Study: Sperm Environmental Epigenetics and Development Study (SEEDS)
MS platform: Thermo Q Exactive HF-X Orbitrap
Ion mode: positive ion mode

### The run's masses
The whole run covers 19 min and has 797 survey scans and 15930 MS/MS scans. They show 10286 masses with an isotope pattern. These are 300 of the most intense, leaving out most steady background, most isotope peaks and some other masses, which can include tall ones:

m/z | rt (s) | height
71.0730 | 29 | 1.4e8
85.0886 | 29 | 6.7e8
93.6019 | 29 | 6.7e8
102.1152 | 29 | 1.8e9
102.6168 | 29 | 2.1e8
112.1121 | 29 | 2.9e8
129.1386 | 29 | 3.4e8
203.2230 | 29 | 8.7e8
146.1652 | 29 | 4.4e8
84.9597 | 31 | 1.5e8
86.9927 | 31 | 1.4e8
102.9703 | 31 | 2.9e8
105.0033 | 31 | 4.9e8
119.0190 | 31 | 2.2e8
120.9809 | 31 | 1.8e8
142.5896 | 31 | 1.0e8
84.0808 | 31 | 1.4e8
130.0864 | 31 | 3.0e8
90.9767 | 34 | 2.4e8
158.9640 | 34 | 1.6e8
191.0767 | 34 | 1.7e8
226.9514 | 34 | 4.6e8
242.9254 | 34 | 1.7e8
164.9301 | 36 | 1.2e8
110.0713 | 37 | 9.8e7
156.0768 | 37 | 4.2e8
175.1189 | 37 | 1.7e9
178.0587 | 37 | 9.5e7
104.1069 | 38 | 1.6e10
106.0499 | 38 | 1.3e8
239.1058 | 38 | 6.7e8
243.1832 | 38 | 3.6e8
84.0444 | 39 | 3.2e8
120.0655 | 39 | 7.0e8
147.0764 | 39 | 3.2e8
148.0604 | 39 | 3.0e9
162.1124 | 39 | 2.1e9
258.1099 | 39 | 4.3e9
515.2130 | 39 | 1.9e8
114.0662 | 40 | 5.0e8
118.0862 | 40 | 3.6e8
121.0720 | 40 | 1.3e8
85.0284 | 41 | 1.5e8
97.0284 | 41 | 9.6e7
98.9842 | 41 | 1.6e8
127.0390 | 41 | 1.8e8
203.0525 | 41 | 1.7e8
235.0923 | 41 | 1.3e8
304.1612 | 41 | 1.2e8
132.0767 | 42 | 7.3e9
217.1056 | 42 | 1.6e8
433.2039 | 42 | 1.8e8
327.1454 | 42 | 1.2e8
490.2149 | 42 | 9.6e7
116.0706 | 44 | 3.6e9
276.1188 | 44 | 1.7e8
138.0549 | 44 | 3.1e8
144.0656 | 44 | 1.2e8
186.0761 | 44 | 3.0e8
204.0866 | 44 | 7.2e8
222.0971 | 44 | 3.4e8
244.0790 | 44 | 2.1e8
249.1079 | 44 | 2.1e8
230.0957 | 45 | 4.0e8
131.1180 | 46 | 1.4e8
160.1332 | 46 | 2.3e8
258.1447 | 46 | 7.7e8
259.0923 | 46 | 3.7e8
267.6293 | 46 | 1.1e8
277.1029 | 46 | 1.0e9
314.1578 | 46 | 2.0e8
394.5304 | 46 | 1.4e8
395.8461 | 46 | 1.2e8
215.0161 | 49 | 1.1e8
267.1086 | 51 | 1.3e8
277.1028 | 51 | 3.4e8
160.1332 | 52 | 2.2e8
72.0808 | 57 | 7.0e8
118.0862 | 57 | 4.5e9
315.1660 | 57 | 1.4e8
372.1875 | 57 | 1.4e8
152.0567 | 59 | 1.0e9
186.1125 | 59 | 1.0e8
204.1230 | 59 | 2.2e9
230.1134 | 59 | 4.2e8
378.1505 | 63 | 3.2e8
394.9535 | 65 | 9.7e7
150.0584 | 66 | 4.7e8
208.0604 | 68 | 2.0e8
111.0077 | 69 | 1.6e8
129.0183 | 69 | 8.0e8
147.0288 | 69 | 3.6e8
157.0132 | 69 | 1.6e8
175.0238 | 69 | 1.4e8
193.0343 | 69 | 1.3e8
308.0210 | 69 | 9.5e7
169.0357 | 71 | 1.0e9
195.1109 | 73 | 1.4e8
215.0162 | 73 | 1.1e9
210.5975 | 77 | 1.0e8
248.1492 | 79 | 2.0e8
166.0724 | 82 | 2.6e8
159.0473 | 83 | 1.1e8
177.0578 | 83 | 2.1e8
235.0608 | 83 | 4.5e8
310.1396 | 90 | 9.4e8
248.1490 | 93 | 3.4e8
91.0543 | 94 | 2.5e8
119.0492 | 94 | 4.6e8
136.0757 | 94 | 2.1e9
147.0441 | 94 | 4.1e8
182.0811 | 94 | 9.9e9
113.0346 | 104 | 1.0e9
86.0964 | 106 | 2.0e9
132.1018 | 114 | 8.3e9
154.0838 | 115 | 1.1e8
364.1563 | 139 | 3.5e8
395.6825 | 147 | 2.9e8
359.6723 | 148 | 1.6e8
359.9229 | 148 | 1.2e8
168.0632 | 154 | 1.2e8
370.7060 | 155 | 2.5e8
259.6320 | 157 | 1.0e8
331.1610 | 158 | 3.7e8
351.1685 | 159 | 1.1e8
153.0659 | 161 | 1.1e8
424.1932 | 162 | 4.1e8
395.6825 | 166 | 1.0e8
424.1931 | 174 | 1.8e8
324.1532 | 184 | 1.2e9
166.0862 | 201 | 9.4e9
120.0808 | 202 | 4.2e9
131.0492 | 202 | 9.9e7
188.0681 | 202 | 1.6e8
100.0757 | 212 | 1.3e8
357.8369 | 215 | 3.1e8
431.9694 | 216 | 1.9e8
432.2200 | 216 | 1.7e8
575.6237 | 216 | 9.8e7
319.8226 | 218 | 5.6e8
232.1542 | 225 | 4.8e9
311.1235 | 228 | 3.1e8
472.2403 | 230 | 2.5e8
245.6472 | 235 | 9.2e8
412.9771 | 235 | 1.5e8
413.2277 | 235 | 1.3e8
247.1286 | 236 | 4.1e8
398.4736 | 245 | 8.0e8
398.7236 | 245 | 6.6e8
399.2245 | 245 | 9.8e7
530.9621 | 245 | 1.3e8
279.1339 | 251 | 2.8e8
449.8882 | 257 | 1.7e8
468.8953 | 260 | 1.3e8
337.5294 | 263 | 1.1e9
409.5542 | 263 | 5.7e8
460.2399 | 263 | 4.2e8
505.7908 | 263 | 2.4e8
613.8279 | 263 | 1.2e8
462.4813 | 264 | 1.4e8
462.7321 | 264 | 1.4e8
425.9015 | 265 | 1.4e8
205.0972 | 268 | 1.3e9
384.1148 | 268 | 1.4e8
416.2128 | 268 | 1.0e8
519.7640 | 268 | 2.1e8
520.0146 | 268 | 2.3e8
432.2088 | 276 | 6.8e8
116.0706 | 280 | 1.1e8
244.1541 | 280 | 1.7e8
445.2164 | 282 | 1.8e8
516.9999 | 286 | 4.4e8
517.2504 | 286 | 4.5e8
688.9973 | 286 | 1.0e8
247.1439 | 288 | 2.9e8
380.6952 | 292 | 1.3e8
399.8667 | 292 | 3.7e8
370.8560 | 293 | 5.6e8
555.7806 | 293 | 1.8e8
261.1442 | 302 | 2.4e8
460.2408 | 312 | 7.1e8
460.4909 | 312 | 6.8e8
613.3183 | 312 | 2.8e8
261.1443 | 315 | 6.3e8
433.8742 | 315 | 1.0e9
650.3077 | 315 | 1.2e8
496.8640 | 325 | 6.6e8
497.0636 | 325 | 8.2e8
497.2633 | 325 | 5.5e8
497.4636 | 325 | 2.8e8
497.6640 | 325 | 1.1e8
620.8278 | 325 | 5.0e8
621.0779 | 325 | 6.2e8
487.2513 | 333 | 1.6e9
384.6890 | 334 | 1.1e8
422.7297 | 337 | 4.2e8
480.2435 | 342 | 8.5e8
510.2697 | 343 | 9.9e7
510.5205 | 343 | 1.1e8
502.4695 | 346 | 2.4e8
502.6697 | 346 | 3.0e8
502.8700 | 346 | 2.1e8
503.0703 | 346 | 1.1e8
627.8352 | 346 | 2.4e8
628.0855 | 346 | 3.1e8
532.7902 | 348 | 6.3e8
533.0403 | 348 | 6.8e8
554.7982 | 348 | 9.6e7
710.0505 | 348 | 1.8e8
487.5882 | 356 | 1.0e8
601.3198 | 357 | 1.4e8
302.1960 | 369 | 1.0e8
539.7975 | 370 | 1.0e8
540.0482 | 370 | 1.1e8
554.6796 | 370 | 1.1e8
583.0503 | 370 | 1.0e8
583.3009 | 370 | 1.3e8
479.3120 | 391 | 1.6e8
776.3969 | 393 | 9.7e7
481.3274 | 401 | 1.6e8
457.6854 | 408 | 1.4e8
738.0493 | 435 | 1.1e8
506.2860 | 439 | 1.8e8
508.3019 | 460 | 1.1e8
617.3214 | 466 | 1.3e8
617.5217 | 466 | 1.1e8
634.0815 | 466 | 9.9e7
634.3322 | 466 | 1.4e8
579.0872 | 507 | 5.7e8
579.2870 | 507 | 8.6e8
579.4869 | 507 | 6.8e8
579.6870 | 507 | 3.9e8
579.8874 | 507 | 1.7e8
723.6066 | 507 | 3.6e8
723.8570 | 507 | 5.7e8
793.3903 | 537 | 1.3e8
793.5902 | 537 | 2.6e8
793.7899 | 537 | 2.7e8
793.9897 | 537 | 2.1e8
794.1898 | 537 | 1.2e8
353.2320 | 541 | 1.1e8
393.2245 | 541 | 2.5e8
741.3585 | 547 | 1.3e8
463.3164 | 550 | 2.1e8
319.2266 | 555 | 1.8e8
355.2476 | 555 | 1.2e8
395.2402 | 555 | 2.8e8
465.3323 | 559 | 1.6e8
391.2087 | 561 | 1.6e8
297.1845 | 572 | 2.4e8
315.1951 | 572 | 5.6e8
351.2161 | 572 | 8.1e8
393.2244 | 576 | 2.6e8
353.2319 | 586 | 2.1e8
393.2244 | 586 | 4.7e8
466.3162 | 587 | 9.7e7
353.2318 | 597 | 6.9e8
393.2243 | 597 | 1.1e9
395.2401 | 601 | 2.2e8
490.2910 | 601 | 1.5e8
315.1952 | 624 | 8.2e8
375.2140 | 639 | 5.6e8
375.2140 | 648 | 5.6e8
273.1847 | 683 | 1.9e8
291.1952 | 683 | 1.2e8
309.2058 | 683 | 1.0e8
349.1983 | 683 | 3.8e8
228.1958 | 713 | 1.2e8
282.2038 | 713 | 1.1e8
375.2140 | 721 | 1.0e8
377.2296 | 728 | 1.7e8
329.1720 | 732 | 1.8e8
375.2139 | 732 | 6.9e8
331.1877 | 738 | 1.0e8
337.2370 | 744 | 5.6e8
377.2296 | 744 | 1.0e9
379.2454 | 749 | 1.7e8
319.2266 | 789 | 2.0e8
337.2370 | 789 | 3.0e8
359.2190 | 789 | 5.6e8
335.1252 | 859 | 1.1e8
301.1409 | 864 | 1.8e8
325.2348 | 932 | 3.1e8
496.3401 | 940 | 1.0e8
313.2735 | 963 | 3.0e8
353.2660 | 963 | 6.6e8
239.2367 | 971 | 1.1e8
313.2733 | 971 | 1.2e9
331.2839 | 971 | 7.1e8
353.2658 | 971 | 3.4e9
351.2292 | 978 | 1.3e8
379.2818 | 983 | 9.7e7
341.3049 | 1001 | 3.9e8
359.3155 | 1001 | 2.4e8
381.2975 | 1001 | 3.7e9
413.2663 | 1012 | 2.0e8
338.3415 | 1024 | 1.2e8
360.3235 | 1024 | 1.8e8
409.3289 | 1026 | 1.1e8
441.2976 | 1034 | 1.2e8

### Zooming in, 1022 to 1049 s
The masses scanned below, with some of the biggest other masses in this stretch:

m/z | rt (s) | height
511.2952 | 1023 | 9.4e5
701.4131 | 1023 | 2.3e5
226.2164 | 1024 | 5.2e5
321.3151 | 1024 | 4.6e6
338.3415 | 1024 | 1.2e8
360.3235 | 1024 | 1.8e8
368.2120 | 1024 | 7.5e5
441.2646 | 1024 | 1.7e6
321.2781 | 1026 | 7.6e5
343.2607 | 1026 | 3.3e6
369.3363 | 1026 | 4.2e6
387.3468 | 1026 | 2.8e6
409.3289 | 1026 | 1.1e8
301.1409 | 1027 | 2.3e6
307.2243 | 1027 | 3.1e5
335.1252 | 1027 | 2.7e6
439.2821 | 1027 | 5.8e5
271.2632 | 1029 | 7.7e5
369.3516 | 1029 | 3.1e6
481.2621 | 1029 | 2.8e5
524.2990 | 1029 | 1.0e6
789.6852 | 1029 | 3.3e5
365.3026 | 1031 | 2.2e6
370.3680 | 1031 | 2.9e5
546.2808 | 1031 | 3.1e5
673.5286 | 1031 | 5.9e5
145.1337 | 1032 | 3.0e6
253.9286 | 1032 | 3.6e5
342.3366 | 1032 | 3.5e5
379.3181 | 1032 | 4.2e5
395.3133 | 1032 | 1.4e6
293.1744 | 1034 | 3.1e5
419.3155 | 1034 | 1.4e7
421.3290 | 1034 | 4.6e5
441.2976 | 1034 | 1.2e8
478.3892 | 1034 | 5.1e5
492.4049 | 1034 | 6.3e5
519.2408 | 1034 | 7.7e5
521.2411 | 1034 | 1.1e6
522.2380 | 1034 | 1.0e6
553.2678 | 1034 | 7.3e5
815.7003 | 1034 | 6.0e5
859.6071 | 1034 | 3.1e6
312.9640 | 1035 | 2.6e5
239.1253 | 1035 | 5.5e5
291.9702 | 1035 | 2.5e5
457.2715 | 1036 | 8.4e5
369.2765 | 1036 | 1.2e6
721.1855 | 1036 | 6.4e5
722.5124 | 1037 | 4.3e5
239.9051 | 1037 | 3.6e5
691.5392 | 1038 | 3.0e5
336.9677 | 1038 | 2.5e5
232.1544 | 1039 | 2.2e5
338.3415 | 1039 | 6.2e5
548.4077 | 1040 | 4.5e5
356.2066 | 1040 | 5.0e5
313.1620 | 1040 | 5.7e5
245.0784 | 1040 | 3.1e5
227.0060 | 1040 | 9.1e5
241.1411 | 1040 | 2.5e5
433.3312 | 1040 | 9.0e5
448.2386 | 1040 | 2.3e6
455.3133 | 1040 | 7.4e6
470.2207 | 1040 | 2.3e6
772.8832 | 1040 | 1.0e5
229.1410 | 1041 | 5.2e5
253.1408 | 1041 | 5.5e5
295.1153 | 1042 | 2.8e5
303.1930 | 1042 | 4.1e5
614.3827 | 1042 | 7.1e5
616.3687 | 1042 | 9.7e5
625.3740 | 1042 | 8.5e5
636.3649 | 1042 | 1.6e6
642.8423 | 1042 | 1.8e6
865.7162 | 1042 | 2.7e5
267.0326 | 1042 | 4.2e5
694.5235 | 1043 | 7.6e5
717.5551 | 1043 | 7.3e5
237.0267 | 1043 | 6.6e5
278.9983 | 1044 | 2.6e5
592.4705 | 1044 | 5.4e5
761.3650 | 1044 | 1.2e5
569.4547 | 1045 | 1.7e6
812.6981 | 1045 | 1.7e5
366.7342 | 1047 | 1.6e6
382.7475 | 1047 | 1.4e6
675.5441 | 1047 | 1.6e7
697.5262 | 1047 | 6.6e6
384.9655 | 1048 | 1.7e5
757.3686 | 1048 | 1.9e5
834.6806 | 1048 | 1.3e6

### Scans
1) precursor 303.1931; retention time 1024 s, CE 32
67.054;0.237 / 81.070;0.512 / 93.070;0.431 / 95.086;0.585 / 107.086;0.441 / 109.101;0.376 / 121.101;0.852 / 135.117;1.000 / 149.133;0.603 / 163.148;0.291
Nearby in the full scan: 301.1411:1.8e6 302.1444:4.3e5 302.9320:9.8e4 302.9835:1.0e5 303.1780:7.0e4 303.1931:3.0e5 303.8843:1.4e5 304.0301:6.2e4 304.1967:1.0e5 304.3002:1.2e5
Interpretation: Fragments with one fitting formula: 163.148 C12H19+, 149.133 C11H17+, 135.117 C10H15+, 121.101 C9H13+, 109.101 C8H13+, 107.086 C8H11+, 95.086 C7H11+, 93.070 C7H9+, 81.070 C6H9+, 67.054 C5H7+. Ranked ion formulas (unconfirmed): C17H28NaO3+ 0.13. The spectrum may be mixed.

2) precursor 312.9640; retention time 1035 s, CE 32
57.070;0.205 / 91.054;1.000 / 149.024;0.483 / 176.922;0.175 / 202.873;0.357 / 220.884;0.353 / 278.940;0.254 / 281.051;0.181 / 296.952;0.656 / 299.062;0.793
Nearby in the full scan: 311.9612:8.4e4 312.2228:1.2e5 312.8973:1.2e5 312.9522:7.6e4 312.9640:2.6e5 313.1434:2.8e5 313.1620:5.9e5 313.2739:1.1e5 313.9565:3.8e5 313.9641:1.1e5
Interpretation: Fragments with one fitting formula: 91.054 C7H7+, 57.070 C4H9+. Commonly read as 91.054 (benzyl or tropylium), though other structures fit. The spectrum may be mixed.

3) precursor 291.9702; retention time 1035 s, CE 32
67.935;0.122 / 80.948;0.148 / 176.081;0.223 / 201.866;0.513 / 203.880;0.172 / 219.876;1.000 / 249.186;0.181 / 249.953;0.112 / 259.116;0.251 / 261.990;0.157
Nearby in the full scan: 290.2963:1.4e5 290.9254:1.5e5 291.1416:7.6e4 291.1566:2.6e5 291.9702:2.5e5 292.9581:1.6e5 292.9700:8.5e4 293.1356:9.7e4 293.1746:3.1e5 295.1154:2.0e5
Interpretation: Likely inorganic or metal-containing ion.

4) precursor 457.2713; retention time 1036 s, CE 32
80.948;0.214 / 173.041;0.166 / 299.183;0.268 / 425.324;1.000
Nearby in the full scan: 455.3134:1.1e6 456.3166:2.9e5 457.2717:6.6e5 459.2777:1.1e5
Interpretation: The ion is C26H42KO4+. This ion alone may not settle the call.

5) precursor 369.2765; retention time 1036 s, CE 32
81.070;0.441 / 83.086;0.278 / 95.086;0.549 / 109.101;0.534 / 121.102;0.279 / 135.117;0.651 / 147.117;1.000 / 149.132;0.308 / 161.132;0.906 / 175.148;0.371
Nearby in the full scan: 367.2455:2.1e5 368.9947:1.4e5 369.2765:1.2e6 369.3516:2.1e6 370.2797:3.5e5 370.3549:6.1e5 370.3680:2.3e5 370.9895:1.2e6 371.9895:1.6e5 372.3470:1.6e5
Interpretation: The ion is C23H38NaO2+. This ion alone may not settle the call.
Fragment ions:
m/z 175.148 C13H19+
m/z 161.132 C12H17+
m/z 149.132 C11H17+
m/z 147.117 C11H15+
m/z 135.117 C10H15+
m/z 121.102 C9H13+
m/z 109.101 C8H13+
m/z 95.086 C7H11+
m/z 83.086 C6H11+
m/z 81.070 C6H9+

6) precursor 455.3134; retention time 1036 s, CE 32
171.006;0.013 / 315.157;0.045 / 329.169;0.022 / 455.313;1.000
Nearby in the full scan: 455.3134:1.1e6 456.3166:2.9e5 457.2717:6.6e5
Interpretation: C27H44NaO4+; most likely C27H44O4 as [M+Na]+. No structure assigned.
Ranked candidates for C27H44O4 [M+Na]+:
2-O-decyl 1-O-nonyl benzene-1,2-dicarboxylate, CCCCCCCCCCOC(=O)c1ccccc1C(=O)OCCCCCCCCC (29%)
CC(C)CCCCCCCOC(=O)c1ccccc1C(=O)OCCCCCCC(C)C (9%)
2-O-(8-methylnonyl) 1-O-nonyl benzene-1,2-dicarboxylate, CCCCCCCCCOC(=O)c1ccccc1C(=O)OCCCCCCCC(C)C (8%)
1-O-decyl 2-O-(7-methyloctyl) benzene-1,2-dicarboxylate, CCCCCCCCCCOC(=O)c1ccccc1C(=O)OCCCCCCC(C)C (5%)
other (49%)
Fragment ions:
m/z 455.313 precursor
m/z 315.157 C17H24NaO4+

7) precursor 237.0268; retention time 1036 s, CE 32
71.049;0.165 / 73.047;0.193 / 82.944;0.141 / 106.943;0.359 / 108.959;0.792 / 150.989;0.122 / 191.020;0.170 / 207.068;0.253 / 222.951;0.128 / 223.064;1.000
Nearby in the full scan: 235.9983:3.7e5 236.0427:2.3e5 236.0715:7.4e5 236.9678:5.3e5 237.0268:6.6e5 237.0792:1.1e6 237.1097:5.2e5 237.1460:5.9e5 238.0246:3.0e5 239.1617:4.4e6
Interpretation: Probably not a sample metabolite as such: iron adduct ion, FeC4H16NO5Na+. The spectrum may be mixed.

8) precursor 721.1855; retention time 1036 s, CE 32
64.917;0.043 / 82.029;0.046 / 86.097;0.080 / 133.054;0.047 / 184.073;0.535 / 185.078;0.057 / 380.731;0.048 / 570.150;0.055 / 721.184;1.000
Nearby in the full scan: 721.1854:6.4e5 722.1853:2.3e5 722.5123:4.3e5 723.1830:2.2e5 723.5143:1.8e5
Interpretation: Fragments with one fitting formula: 86.097 C5H12N+, 82.029 C4H4NO+.

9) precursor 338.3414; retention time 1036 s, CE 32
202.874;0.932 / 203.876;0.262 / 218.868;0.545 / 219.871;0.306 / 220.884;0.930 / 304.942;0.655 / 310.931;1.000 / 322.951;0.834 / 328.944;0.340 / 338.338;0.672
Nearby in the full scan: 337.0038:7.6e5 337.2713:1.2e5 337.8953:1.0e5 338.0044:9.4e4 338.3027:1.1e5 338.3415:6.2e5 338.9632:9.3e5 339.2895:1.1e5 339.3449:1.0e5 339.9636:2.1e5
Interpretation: Unknown. The spectrum may be mixed.

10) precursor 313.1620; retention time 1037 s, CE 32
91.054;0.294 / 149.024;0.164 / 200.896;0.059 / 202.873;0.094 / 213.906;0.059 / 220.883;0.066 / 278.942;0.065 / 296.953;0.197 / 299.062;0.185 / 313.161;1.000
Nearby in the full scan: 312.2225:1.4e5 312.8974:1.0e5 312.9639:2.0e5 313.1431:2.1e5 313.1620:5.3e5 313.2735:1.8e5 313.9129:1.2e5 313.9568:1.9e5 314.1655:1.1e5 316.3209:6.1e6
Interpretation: Fragments with one fitting formula: 91.054 C7H7+. Commonly read as 91.054 (benzyl or tropylium), though other structures fit. The spectrum may be mixed.

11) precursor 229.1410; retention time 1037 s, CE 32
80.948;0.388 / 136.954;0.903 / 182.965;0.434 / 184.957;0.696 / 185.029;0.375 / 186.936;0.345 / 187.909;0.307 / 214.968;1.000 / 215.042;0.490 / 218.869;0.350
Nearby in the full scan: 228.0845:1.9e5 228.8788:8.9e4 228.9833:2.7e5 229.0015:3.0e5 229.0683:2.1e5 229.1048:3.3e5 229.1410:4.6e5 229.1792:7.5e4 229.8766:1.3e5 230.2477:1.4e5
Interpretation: Likely inorganic or metal-containing ion. The spectrum may be mixed.

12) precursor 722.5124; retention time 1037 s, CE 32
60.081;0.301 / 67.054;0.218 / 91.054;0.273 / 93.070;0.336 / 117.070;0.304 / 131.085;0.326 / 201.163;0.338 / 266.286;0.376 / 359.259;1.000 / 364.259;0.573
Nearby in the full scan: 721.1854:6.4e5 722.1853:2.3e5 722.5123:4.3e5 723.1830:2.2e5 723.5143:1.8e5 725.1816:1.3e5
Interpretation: The ion is C41H73NO7P+.
Fragment ions:
m/z 359.259 C23H35O3+
m/z 201.163 C15H21+
m/z 131.085 C10H11+
m/z 117.070 C9H9+
m/z 93.070 C7H9+
m/z 91.054 C7H7+
m/z 67.054 C5H7+
m/z 60.081 C3H10N+

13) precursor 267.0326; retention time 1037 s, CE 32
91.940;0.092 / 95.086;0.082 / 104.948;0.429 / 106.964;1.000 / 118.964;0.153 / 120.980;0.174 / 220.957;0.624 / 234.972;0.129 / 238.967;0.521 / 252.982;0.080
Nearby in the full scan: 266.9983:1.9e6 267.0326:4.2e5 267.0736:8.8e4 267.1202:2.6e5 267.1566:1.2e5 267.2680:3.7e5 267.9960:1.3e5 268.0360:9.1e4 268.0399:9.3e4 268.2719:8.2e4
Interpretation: Likely inorganic or metal-containing ion. The spectrum may be mixed.

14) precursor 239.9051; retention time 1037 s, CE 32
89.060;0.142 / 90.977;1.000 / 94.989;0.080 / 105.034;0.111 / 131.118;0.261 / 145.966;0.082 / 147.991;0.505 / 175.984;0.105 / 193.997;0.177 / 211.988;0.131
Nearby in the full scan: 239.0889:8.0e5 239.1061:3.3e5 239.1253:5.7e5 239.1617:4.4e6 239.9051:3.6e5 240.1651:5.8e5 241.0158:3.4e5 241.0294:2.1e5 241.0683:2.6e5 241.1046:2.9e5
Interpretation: No confident match or formula. The spectrum may be mixed.

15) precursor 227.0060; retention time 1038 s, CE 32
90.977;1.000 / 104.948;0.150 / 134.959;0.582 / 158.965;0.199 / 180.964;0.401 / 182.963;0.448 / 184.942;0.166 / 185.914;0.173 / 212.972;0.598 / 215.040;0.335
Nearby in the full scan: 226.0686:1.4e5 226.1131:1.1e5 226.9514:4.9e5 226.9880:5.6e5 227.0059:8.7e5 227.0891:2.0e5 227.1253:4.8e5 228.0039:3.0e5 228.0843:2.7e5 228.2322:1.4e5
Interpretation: Likely inorganic or metal-containing ion. The spectrum may be mixed.

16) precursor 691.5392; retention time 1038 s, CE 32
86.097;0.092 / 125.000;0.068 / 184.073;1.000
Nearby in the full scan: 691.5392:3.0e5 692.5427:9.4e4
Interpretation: C37H76N2O7P+; most likely C37H75N2O7P as [M+H]+. No structure assigned.
Fragment ions:
m/z 184.073 C5H15NO4P+
m/z 125.000 C2H6O4P+
m/z 86.097 C5H12N+

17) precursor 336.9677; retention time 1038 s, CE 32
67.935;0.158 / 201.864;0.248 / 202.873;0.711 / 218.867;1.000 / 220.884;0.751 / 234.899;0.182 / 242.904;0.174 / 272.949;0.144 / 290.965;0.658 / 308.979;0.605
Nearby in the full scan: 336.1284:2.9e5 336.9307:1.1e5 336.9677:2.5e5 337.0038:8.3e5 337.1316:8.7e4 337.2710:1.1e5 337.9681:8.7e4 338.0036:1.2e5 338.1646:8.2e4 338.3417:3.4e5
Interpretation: Likely inorganic or metal-containing ion. The spectrum may be mixed.

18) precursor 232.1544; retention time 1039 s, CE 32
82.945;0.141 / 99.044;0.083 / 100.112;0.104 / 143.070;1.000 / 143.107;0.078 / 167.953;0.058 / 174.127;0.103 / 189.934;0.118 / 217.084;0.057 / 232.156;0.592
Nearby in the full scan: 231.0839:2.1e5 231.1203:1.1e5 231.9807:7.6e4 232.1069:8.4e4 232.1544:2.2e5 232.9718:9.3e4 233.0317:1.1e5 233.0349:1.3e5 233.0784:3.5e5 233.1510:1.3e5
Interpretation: Tentative composition C11H22NO4+.
Fragment ions:
m/z 232.156 precursor
m/z 143.107 C8H15O2+ (C3H7NO2 lost)
m/z 143.070 C7H11O3+ (C4H11NO lost)
m/z 100.112 C6H14N+
m/z 99.044 C5H7O2+

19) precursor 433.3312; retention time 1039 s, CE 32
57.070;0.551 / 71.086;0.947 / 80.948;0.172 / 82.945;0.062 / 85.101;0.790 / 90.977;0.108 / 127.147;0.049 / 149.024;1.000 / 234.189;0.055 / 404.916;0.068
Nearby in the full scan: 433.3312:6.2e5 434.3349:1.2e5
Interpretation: Elutes with scan 6, and the two masses fit one molecule, C27H44O4, as [M+Na]+ there and [M+H]+ here. So this ion is probably C27H45O4+.
Ranked candidates for C27H44O4 [M+H]+:
CC(C)CCCCCCCOC(=O)c1ccccc1C(=O)OCCCCCCC(C)C (14%)
2-O-decyl 1-O-nonyl benzene-1,2-dicarboxylate, CCCCCCCCCCOC(=O)c1ccccc1C(=O)OCCCCCCCCC (9%)
other (77%)
Fragment ions:
m/z 149.024 C8H5O3+
m/z 127.147 C9H19+
m/z 85.101 C6H13+
m/z 71.086 C5H11+
m/z 57.070 C4H9+

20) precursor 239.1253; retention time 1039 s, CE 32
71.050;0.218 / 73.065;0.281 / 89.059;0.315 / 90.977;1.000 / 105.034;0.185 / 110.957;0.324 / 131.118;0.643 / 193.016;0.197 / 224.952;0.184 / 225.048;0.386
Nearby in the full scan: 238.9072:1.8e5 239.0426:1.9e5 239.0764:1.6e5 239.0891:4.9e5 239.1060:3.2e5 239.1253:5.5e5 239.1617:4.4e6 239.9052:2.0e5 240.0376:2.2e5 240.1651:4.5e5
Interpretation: Tentative composition C11H20NaO4+. The call may need more than this one scan. The spectrum may be mixed.

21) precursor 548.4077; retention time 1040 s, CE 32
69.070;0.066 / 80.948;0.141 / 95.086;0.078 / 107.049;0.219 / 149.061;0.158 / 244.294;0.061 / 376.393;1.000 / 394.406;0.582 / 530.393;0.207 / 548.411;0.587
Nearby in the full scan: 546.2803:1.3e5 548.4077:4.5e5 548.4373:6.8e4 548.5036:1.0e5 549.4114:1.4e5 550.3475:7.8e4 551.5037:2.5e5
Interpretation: Fragments with one fitting formula: 107.049 C7H7O+, 95.086 C7H11+, 69.070 C5H9+.

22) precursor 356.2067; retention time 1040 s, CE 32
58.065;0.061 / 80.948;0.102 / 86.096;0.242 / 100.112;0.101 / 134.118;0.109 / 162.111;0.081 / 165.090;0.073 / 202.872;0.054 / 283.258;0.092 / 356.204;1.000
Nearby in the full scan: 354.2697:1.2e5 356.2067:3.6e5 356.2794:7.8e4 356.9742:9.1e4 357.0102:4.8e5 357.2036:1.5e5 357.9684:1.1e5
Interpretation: Fragments with one fitting formula: 134.118 C6H16NO2+, 100.112 C6H14N+, 86.096 C5H12N+, 58.065 C3H8N+. Commonly read as 86.096 (leucine or isoleucine immonium), though other structures fit.

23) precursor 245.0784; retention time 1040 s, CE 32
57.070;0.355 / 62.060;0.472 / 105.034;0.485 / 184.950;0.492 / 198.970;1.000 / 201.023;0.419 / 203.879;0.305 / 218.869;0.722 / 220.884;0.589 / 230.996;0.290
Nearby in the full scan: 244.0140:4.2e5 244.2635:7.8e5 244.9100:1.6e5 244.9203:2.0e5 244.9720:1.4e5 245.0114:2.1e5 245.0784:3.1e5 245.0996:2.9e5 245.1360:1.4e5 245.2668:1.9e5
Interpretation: Fragments with one fitting formula: 62.060 C2H8NO+, 57.070 C4H9+. The spectrum may be mixed.

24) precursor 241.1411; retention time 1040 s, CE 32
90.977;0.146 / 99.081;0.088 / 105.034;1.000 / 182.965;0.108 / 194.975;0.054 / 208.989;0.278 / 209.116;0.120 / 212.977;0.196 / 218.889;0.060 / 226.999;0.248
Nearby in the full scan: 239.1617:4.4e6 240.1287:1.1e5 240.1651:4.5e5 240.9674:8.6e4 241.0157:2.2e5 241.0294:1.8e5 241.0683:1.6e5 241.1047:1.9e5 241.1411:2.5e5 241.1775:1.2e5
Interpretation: Fragments with one fitting formula: 99.081 C6H11O+. The spectrum may be mixed.

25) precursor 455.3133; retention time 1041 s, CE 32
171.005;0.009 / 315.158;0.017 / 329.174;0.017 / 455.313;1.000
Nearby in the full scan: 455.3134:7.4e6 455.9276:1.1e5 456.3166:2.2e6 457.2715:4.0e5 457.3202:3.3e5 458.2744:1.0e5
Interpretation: C27H44NaO4+; most likely C27H44O4 as [M+Na]+. No structure assigned. Likely class: Benzene and substituted derivatives.
Ranked candidates for C27H44O4 [M+Na]+:
2-O-decyl 1-O-nonyl benzene-1,2-dicarboxylate, CCCCCCCCCCOC(=O)c1ccccc1C(=O)OCCCCCCCCC (29%)
CC(C)CCCCCCCOC(=O)c1ccccc1C(=O)OCCCCCCC(C)C (9%)
2-O-(8-methylnonyl) 1-O-nonyl benzene-1,2-dicarboxylate, CCCCCCCCCOC(=O)c1ccccc1C(=O)OCCCCCCCC(C)C (8%)
1-O-decyl 2-O-(7-methyloctyl) benzene-1,2-dicarboxylate, CCCCCCCCCCOC(=O)c1ccccc1C(=O)OCCCCCCC(C)C (5%)
other (49%)
Fragment ions:
m/z 455.313 precursor
m/z 329.174 C18H26NaO4+

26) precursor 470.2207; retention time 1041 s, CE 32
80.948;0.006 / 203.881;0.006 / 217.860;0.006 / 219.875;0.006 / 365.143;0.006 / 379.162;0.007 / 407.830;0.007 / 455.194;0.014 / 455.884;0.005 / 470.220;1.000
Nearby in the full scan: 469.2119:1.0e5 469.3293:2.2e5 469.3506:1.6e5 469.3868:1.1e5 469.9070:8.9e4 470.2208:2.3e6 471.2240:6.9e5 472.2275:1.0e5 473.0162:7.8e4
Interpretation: The ion is C30H29N3NaO+. This ion alone may not settle the call.

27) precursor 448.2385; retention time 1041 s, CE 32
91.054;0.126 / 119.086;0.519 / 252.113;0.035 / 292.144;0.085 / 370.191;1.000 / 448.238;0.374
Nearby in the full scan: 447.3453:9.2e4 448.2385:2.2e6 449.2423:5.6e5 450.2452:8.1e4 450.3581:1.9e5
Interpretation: C30H29N3O, seen as [M+H]+. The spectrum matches 2-(2H-Benzotriazol-2-yl)-4,6-bis(1-methyl-1-phenylethyl)phenol, CC(C)(c1ccccc1)c1cc(-n2nc3ccccc3n2)c(O)c(C(C)(C)c2ccccc2)c1 (MSI level 2).
Fragment ions:
m/z 448.238 precursor
m/z 370.191 C24H24N3O+ (C6H6 lost)
m/z 292.144 C18H18N3O+
m/z 252.113 C15H14N3O+
m/z 119.086 C9H11+
m/z 91.054 C7H7+

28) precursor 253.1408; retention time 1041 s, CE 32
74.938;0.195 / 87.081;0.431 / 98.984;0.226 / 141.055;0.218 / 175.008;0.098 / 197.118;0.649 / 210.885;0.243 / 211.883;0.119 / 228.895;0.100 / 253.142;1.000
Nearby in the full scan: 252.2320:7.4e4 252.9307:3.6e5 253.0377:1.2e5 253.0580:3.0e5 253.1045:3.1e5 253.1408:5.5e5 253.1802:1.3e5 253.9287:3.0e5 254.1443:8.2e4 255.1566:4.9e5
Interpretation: Tentative composition C12H22NaO4+. The call may need more than this one scan. The spectrum may be mixed.
Fragment ions:
m/z 253.142 precursor
m/z 197.118 C11H17O3+
m/z 141.055 C7H9O3+
m/z 87.081 C5H11O+

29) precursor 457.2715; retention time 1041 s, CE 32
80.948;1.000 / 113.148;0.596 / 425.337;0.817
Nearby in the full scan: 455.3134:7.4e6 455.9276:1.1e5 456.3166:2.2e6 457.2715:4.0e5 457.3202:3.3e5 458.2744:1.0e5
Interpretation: The ion is C26H42KO4+. This ion alone may not settle the call.

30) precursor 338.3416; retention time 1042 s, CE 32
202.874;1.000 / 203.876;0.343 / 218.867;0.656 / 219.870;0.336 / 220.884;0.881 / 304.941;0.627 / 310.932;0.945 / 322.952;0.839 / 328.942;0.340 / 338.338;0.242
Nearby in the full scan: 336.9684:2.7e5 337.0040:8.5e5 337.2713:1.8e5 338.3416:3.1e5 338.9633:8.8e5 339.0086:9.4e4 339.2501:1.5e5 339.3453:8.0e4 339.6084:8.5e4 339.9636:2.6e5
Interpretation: Tentative composition C22H44NO+. Some main peaks are unassigned, so the spectrum may be mixed. The spectrum may be mixed.

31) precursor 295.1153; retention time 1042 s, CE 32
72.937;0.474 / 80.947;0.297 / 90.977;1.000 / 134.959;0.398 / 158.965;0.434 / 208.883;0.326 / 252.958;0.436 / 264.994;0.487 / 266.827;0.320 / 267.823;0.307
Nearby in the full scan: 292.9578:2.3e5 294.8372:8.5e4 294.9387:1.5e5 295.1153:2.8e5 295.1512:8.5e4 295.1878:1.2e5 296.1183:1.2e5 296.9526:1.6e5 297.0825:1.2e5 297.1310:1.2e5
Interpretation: Likely inorganic or metal-containing ion. The spectrum may be mixed.

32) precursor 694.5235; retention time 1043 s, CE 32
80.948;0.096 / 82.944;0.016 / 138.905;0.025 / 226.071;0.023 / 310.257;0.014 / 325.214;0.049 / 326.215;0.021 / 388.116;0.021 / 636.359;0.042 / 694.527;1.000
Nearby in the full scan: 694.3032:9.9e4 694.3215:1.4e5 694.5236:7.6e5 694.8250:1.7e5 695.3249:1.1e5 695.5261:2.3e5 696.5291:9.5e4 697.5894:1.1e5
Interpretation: The ion is C38H73NNaO8+. This ion alone may not settle the call.

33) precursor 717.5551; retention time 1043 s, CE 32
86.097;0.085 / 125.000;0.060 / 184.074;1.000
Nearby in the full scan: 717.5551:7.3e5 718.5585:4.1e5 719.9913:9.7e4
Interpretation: C39H78N2O7P+; most likely C39H77N2O7P as [M+H]+. No structure assigned.
Fragment ions:
m/z 184.074 C5H15NO4P+
m/z 125.000 C2H6O4P+
m/z 86.097 C5H12N+

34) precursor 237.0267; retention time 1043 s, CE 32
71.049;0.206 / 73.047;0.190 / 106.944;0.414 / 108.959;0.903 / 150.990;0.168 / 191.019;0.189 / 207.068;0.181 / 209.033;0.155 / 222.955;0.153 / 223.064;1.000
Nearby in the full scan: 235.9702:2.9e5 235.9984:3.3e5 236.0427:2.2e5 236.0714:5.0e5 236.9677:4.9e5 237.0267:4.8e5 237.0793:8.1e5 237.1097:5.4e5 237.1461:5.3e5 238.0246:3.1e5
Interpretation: Fragments with one fitting formula: 71.049 C4H7O+. The spectrum may be mixed.

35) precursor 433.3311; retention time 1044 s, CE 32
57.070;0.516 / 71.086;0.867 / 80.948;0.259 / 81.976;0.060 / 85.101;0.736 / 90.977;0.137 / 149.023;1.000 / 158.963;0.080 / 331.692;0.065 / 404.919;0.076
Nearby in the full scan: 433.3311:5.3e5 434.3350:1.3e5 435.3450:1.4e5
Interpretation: Elutes with scan 6, and together they fit one molecule, C27H44O4, as [M+Na]+ there and [M+H]+ here. So this ion is probably C27H45O4+.
Ranked candidates for C27H44O4 [M+H]+:
CC(C)CCCCCCCOC(=O)c1ccccc1C(=O)OCCCCCCC(C)C (14%)
2-O-decyl 1-O-nonyl benzene-1,2-dicarboxylate, CCCCCCCCCCOC(=O)c1ccccc1C(=O)OCCCCCCCCC (9%)
other (77%)
Fragment ions:
m/z 149.023 C8H5O3+
m/z 85.101 C6H13+
m/z 71.086 C5H11+
m/z 57.070 C4H9+

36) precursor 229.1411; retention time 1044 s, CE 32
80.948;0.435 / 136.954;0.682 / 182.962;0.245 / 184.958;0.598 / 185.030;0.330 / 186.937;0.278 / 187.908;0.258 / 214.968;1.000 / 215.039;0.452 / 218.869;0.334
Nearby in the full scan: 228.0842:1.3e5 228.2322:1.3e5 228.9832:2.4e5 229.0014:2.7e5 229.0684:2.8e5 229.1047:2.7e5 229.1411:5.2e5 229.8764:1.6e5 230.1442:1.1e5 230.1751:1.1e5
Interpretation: Likely inorganic or metal-containing ion. The spectrum may be mixed.

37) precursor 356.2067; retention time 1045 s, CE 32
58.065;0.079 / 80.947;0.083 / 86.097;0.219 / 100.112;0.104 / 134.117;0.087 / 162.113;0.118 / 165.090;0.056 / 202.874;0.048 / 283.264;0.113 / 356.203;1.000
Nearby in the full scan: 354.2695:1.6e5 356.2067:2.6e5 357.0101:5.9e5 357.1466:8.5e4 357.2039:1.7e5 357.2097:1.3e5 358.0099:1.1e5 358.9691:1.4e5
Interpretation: Fragments with one fitting formula: 162.113 C7H16NO3+, 100.112 C6H14N+, 86.097 C5H12N+, 58.065 C3H8N+. Commonly read as 86.097 (leucine or isoleucine immonium), though other structures fit.

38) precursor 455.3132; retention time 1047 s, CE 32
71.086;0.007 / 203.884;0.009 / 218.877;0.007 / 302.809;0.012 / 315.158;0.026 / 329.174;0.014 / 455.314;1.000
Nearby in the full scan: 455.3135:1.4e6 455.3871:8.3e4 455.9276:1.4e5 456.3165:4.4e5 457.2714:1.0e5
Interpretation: Tentative composition C27H44NaO4+. This scan alone may not settle the call.
Ranked candidates for C27H44O4 [M+Na]+:
CCCCCCCCC(C)OC(=O)c1ccccc1C(=O)OC(C)CCCCCCC (in silico) (5%)
CC(C)CCCCCCCOC(=O)c1ccccc1C(=O)OCCCCCCC(C)C (3%)
CC(CCCOC(=O)c1ccccc1C(=O)OCCC(C)CC(C)(C)C)CC(C)(C)C (in silico) (3%)
CCCCCCC(CC)COC(=O)c1ccccc1C(=O)OCC(CC)CCCCC (in silico) (3%)
other (86%)
Fragment ions:
m/z 455.314 precursor
m/z 329.174 C18H26NaO4+
m/z 315.158 C17H24NaO4+
m/z 71.086 C5H11+

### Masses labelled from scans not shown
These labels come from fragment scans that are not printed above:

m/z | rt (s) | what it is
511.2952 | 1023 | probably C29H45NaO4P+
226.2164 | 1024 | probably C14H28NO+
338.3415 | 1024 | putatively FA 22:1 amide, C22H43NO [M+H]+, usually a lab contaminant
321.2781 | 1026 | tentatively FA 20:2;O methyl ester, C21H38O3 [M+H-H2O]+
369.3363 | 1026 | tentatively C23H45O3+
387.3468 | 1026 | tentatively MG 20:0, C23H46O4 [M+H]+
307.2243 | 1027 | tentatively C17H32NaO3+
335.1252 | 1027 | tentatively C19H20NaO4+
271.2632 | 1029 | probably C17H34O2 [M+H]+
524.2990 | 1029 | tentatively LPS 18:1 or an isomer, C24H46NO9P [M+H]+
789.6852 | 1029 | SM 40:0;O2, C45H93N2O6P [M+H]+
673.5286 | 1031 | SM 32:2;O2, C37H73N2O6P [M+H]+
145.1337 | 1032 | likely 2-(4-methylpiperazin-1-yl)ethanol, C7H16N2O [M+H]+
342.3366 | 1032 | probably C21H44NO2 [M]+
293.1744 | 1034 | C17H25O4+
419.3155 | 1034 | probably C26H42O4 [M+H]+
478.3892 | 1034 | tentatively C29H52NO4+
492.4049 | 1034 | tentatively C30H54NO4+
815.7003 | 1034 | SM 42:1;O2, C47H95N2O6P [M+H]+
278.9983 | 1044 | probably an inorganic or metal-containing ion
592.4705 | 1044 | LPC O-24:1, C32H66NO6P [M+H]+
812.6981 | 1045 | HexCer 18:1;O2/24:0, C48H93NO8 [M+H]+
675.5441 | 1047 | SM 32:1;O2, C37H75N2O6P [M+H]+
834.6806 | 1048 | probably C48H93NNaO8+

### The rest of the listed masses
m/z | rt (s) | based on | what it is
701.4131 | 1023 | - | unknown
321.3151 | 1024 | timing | probably [M+H-NH3]+ of the molecule that gives 338.3415 (putatively FA 22:1 amide), usually a lab contaminant
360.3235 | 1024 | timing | probably [M+Na]+ of the molecule that gives 338.3415 (putatively FA 22:1 amide), usually a lab contaminant
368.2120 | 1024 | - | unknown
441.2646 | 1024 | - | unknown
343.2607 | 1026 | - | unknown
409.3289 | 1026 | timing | probably [M+Na]+ of the molecule that gives 387.3468 (tentatively MG 20:0)
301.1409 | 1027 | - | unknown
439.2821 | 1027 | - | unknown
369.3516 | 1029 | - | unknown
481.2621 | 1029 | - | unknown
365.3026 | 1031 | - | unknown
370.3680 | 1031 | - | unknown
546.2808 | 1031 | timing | probably [M+Na]+ of the molecule that gives 524.2990 (tentatively LPS 18:1 or an isomer)
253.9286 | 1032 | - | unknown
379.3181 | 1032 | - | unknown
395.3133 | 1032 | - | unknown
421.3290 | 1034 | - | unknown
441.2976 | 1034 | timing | probably [M+Na]+ of the molecule that gives 419.3155 (C26H42O4)
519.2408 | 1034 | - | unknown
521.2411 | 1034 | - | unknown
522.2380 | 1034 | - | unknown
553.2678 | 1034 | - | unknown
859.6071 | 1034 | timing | probably [2M+Na]+ of the molecule that gives 419.3155 (C26H42O4)
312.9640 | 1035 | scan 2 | unknown
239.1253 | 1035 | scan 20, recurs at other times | tentatively C11H20NaO4+ (the spectrum may be mixed) (perhaps background, or a peak's tail)
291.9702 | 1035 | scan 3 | probably an inorganic or metal-containing ion
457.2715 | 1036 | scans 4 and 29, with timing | probably [M+K]+ of the molecule that gives 419.3155 (C26H42O4)
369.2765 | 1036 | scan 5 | probably C23H38NaO2+
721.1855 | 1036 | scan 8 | unknown
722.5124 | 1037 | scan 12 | C41H73NO7P+
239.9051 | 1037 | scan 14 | unknown
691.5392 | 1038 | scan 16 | probably C37H75N2O7P [M+H]+
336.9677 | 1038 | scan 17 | probably an inorganic or metal-containing ion
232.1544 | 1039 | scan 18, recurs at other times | tentatively C11H22NO4+ (perhaps background, or a peak's tail)
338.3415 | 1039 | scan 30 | tentatively C22H44NO+ (the spectrum may be mixed)
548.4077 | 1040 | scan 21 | unknown
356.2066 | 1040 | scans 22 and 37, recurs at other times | unknown (perhaps background, or a peak's tail)
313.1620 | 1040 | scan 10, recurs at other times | unknown (perhaps background, or a peak's tail)
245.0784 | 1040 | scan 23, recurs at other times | unknown (perhaps background, or a peak's tail)
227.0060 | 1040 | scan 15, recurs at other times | probably an inorganic or metal-containing ion (perhaps background, or a peak's tail)
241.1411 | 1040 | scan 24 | unknown
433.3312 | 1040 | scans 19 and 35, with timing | probably [M+H]+ of the molecule that gives 455.3133 (C27H44O4)
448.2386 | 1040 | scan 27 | putatively 2-(2H-Benzotriazol-2-yl)-4,6-bis(1-methyl-1-phenylethyl)phenol, C30H29N3O [M+H]+, usually a lab contaminant
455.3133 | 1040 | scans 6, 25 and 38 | probably C27H44O4 [M+Na]+
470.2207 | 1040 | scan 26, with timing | probably [M+Na]+ of the molecule that gives 448.2386 (C30H29N3O), usually a lab contaminant
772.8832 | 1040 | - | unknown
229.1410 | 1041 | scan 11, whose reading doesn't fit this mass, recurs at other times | unknown (perhaps background, or a peak's tail)
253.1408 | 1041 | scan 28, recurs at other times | tentatively C12H22NaO4+ (the spectrum may be mixed) (perhaps background, or a peak's tail)
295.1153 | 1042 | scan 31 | probably an inorganic or metal-containing ion
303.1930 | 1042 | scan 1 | unknown
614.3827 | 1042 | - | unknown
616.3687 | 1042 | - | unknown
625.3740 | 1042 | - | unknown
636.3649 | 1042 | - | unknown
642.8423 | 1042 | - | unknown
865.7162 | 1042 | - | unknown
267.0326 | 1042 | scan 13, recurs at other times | probably an inorganic or metal-containing ion (perhaps background, or a peak's tail)
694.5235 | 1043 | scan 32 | probably C38H73NNaO8+
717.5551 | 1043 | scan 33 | probably C39H77N2O7P [M+H]+
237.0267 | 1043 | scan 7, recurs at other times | probably an iron adduct ion (perhaps background, or a peak's tail)
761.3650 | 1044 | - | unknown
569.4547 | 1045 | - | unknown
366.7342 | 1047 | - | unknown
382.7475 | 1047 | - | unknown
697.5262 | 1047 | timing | probably [M+Na]+ of the molecule that gives 675.5441 (SM 32:1;O2)
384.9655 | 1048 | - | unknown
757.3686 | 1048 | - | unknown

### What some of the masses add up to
- At 1024 s, 3 masses probably come from one molecule, putatively FA 22:1 amide (C22H43NO), usually a lab contaminant: 338.3415 [M+H]+, 360.3235 [M+Na]+ and 321.3151 [M+H-NH3]+.
- At 1026 s, 2 masses probably come from one molecule, tentatively MG 20:0 (C23H46O4): 387.3468 [M+H]+ and 409.3289 [M+Na]+.
- At 1029 s, 2 masses probably come from one molecule, tentatively LPS 18:1 or an isomer (C24H46NO9P): 524.2990 [M+H]+ and 546.2808 [M+Na]+.
- At 1034 s, 4 masses probably come from one molecule, C26H42O4: 419.3155 [M+H]+, 441.2976 [M+Na]+, 457.2715 [M+K]+ and 859.6071 [2M+Na]+.
- At 1040 s, 2 masses probably come from one molecule, putatively 2-(2H-Benzotriazol-2-yl)-4,6-bis(1-methyl-1-phenylethyl)phenol (C30H29N3O), usually a lab contaminant: 448.2386 [M+H]+ and 470.2207 [M+Na]+.
- At 1040 s, 2 masses probably come from one molecule, C27H44O4: 455.3133 [M+Na]+ and 433.3312 [M+H]+.
- At 1047 s, 2 masses probably come from one molecule, SM 32:1;O2 (C37H75N2O6P): 675.5441 [M+H]+ and 697.5262 [M+Na]+.